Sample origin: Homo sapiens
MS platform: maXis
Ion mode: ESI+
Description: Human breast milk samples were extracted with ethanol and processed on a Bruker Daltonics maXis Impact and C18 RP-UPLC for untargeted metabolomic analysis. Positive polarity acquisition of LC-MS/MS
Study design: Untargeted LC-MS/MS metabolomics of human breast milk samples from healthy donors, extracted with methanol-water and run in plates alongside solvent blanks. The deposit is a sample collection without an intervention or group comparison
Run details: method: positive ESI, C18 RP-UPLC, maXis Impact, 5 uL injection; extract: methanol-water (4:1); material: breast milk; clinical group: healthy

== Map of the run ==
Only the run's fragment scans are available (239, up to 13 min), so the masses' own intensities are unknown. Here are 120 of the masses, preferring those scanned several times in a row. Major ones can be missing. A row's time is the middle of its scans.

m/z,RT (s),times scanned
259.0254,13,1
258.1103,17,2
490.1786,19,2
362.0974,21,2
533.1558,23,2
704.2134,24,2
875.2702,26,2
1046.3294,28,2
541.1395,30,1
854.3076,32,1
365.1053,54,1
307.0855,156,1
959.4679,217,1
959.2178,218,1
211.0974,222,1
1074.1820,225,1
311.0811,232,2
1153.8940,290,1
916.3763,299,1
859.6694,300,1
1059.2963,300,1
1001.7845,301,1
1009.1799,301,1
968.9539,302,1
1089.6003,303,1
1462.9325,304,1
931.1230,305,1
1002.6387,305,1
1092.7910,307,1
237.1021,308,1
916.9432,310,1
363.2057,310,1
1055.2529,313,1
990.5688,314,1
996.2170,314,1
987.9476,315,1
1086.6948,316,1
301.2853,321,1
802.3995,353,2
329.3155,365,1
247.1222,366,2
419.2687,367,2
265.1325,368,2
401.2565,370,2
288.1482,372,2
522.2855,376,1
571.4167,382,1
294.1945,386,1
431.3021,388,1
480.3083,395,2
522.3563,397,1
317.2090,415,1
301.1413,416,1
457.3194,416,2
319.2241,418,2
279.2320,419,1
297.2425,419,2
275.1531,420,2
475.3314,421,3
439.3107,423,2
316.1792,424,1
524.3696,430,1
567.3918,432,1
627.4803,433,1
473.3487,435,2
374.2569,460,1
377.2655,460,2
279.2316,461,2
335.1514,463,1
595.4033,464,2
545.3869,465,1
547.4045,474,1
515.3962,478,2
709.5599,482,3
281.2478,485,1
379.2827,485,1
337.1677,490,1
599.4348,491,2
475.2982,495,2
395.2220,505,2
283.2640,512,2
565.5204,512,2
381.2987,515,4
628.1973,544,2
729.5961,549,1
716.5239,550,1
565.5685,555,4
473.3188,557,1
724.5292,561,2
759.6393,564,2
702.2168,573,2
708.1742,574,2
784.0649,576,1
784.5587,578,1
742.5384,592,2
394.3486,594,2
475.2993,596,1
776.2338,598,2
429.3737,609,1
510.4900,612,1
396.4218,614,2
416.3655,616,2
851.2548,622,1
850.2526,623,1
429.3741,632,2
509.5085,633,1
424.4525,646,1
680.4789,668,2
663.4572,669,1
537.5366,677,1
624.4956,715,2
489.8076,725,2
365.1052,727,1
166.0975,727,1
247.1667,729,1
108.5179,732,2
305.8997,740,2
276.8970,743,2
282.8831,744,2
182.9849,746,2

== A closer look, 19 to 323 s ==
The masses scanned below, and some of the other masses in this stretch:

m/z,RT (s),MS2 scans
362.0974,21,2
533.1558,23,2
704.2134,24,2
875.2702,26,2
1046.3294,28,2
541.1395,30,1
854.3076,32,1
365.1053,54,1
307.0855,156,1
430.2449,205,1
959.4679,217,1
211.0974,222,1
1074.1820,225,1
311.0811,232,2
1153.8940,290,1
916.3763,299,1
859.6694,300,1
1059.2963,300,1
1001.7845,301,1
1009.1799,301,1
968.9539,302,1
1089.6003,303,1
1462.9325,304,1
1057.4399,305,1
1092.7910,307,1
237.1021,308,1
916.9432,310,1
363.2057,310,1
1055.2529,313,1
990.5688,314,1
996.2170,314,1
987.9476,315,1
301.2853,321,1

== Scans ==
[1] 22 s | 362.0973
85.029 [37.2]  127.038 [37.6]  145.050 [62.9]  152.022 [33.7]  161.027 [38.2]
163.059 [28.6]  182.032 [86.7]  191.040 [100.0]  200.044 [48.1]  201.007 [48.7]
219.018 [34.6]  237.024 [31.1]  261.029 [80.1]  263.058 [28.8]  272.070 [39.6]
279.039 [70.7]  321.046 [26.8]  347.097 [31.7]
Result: Mass differences fit C6H10O5 to 200.044. No formula scored well. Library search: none.

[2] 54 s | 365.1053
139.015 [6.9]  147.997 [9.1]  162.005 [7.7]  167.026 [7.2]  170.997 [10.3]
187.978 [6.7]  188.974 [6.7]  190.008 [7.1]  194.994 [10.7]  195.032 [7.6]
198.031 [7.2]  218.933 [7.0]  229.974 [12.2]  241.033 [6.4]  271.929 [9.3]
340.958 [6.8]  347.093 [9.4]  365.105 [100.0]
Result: Composition C12H22NaO11+; not identified further. This scan alone may not settle the call.

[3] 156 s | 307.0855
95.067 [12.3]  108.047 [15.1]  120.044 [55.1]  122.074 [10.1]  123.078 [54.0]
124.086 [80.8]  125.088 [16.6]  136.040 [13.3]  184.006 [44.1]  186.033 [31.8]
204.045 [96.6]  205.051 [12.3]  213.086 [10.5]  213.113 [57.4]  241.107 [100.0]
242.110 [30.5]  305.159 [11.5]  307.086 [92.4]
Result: [M+H]+ of C13H14N4O3S; best candidate, uncertain: Cc1cc(C)nc(NS(=O)(=O)c2ccc(NC=O)cc2)n1. Estimated probability 0.69.
Annotated peaks:
- m/z 108.047 C3H10NOS+ loss of C10H5N3O2
- m/z 120.044 C7H6NO+ loss of C6H9N3O2S
- m/z 122.074 C8H10O+•
- m/z 123.078 C6H9N3+•
- m/z 124.086 C6H10N3+ loss of C7H5NO3S
- m/z 136.040 C7H6NO2+ loss of C6H9N3OS
- m/z 184.006 C7H6NO3S+ loss of C6H9N3
- m/z 186.033 C6H8N3O2S+ loss of C7H7NO
- m/z 204.045 C6H10N3O3S+ loss of C7H5N
- m/z 213.113 C12H13N4+ loss of CH2O3S
- m/z 241.107 C13H13N4O+ loss of H2O2S
- m/z 307.086 C13H15N4O3S+ (precursor)
Candidates for C13H14N4O3S [M+H]+, with the chance of each:
- Cc1cc(C)nc(NS(=O)(=O)c2ccc(NC=O)cc2)n1 (0.69)
- something else (0.31)

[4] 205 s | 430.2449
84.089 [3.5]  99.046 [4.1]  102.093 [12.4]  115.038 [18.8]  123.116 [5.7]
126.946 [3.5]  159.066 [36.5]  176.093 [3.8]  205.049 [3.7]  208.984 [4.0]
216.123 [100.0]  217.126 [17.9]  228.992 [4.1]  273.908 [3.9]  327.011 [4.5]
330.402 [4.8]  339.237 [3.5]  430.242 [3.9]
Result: Ion formula probably C21H36NO8+. This scan alone may not settle the call. Estimated probability 0.79.
Annotated peaks:
- m/z 115.038 C5H7O3+
- m/z 216.123 C10H18NO4+
- m/z 430.242 C21H36NO8+ (precursor)

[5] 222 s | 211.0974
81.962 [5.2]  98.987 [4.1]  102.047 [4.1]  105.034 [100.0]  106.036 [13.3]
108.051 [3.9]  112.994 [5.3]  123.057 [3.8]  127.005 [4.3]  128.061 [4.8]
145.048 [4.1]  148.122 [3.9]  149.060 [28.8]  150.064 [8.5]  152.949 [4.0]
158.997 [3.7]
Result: [M+H]+ of C11H14O4; best candidate, uncertain: 2-(2-Hydroxyethoxy)ethyl benzoate, O=C(OCCOCCO)c1ccccc1. This scan alone may not settle the call. Estimated probability 0.65.
Annotated peaks:
- m/z 105.034 C7H5O+ loss of C4H10O3
- m/z 149.060 C9H9O2+ loss of C2H6O2
Candidates for C11H14O4 [M+H]+, with the chance of each:
- 2-(2-Hydroxyethoxy)ethyl benzoate, O=C(OCCOCCO)c1ccccc1 (0.65)
- something else (0.35)

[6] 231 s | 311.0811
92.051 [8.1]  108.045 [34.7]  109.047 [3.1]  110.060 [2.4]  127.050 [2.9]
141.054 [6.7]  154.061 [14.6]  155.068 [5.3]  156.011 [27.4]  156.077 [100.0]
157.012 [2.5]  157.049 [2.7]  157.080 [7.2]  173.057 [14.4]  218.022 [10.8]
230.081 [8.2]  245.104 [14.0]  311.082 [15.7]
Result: Likely Sulfadimethoxine, COc1cc(NS(=O)(=O)c2ccc(N)cc2)nc(OC)n1 (C12H14N4O4S, [M+H]+). Estimated probability 0.79. Likely class: Benzene and substituted derivatives.
Annotated peaks:
- m/z 108.045 C6H6NO+
- m/z 141.054 C7H9O3+ loss of C5H6N4OS
- m/z 154.061 C6H8N3O2+ (*Nc1cc(OC)nc(OC)n1)
- m/z 156.011 C6H6NO2S+ (*S(=O)(=O)c1ccc(N)cc1)
- m/z 156.077 C6H10N3O2+ (*Nc1cc(OC)nc(OC)n1)
- m/z 173.057 C9H7N3O+•
- m/z 218.022 C6H8N3O4S+ (*S(=O)(=O)Nc1cc(OC)nc(OC)n1)
- m/z 245.104 C12H13N4O2+ loss of H2O2S
- m/z 311.082 C12H15N4O4S+ (precursor)
Candidates for C12H14N4O4S [M+H]+, with the chance of each:
- Sulfadimethoxine, COc1cc(NS(=O)(=O)c2ccc(N)cc2)nc(OC)n1 (0.79)
- sulphamoprine, COc1cc(OC)nc(NS(=O)(=O)c2ccc(N)cc2)n1 (0.09)
- Sulfadoxine, COc1ncnc(NS(=O)(=O)c2ccc(N)cc2)c1OC (0.05)
- something else (0.07)

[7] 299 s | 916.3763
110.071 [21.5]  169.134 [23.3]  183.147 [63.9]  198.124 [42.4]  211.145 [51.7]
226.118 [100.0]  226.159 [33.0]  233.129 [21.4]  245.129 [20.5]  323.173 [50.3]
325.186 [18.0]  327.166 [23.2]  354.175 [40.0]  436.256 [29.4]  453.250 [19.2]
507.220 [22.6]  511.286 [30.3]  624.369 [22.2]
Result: Fragments with one fitting formula: 169.134 C9H17N2O+, 110.071 C5H8N3+. Possible markers: 110.071 (histidine immonium). No formula scored well. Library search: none.

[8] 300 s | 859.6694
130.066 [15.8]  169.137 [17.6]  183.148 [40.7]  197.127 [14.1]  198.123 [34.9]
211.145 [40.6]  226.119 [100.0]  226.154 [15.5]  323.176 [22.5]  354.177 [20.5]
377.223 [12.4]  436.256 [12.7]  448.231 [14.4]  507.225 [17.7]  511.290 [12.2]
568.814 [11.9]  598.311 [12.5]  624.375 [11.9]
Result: Fragments with one fitting formula: 130.066 C9H8N+. Possible markers: 130.066 (indole methylene). No formula scored well. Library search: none.

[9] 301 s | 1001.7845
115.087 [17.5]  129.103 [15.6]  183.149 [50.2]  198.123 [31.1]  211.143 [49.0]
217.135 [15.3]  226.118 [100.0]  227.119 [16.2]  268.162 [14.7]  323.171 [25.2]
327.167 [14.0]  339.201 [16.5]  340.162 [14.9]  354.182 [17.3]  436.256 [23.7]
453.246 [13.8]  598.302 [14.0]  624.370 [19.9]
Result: Fragments with one fitting formula: 129.103 C6H13N2O+, 115.087 C5H11N2O+. No formula scored well. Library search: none.

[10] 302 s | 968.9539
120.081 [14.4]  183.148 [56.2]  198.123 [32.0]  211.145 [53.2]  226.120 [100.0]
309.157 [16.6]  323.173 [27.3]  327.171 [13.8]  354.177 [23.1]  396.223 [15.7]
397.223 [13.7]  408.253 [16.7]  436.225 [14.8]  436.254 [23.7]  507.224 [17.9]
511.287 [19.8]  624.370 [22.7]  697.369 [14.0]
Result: Fragments with one fitting formula: 120.081 C8H10N+. No formula scored well. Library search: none.

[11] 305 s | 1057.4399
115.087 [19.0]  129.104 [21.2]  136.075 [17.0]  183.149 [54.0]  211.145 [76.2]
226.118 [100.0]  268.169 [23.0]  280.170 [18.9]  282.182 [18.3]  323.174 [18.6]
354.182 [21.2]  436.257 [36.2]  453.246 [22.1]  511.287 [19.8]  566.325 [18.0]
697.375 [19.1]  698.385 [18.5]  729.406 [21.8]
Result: Fragments with one fitting formula: 115.087 C5H11N2O+. No formula scored well. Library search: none.

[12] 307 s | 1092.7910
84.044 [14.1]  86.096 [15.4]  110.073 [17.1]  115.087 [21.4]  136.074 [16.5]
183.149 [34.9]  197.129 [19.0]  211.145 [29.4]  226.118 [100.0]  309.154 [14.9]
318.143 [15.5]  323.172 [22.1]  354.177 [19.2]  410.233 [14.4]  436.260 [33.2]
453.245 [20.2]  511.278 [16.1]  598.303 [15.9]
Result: Fragments with one fitting formula: 115.087 C5H11N2O+, 86.096 C5H12N+, 84.044 C4H6NO+. Possible markers: 86.096 (leucine or isoleucine immonium). No formula scored well. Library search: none.

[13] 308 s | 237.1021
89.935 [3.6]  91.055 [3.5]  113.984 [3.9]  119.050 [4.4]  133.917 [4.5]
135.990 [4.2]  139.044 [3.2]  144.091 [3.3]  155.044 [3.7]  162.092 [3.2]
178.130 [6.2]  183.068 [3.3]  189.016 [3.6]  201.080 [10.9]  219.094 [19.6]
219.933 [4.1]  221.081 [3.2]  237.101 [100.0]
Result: Ion formula probably C15H13N2O+. This scan alone may not settle the call.

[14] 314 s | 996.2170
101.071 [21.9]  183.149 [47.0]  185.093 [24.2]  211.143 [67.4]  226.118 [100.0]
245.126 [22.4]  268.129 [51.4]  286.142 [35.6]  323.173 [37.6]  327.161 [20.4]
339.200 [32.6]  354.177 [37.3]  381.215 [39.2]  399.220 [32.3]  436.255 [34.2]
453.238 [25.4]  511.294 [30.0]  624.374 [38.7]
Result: Fragments with one fitting formula: 101.071 C4H9N2O+. No formula scored well. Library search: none.

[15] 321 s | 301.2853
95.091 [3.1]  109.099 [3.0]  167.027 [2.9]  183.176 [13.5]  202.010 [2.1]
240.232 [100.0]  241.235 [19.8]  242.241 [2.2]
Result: [M+H]+ of C17H36N2O2; a weak lead is lauramidopropyl dimethylamine oxide, CCCCCCCCCCCC(=O)NCCC[N+](C)(C)[O-] or something close to it. This scan alone may not settle the call. Estimated probability 0.55.
Annotated peaks:
- m/z 240.232 C15H30NO+ loss of C2H7NO

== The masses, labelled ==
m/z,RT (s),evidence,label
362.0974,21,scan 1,unlabelled
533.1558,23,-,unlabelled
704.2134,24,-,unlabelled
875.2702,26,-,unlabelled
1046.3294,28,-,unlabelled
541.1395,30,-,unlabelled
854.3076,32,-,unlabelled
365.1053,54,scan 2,probably C12H22NaO11+
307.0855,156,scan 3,"tentatively Cc1cc(C)nc(NS(=O)(=O)c2ccc(NC=O)cc2)n1, C13H14N4O3S [M+H]+"
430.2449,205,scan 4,tentatively C21H36NO8+
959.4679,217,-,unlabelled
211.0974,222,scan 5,"tentatively 2-(2-Hydroxyethoxy)ethyl benzoate, C11H14O4 [M+H]+, usually a lab contaminant"
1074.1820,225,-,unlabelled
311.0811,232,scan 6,"likely Sulfadimethoxine, C12H14N4O4S [M+H]+, often an added standard"
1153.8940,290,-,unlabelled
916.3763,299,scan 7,unlabelled
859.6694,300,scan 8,unlabelled
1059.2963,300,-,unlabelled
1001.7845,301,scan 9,unlabelled
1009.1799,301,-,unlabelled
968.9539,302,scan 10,unlabelled
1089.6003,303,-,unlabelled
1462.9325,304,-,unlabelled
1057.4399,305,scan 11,unlabelled
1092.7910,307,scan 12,unlabelled
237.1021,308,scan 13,tentatively C15H13N2O+
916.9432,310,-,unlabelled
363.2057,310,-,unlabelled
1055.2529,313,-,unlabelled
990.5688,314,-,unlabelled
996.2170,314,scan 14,unlabelled
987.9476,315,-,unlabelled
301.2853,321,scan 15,"tentatively lauramidopropyl dimethylamine oxide or an isomer, C17H36N2O2 [M+H]+, usually a lab contaminant"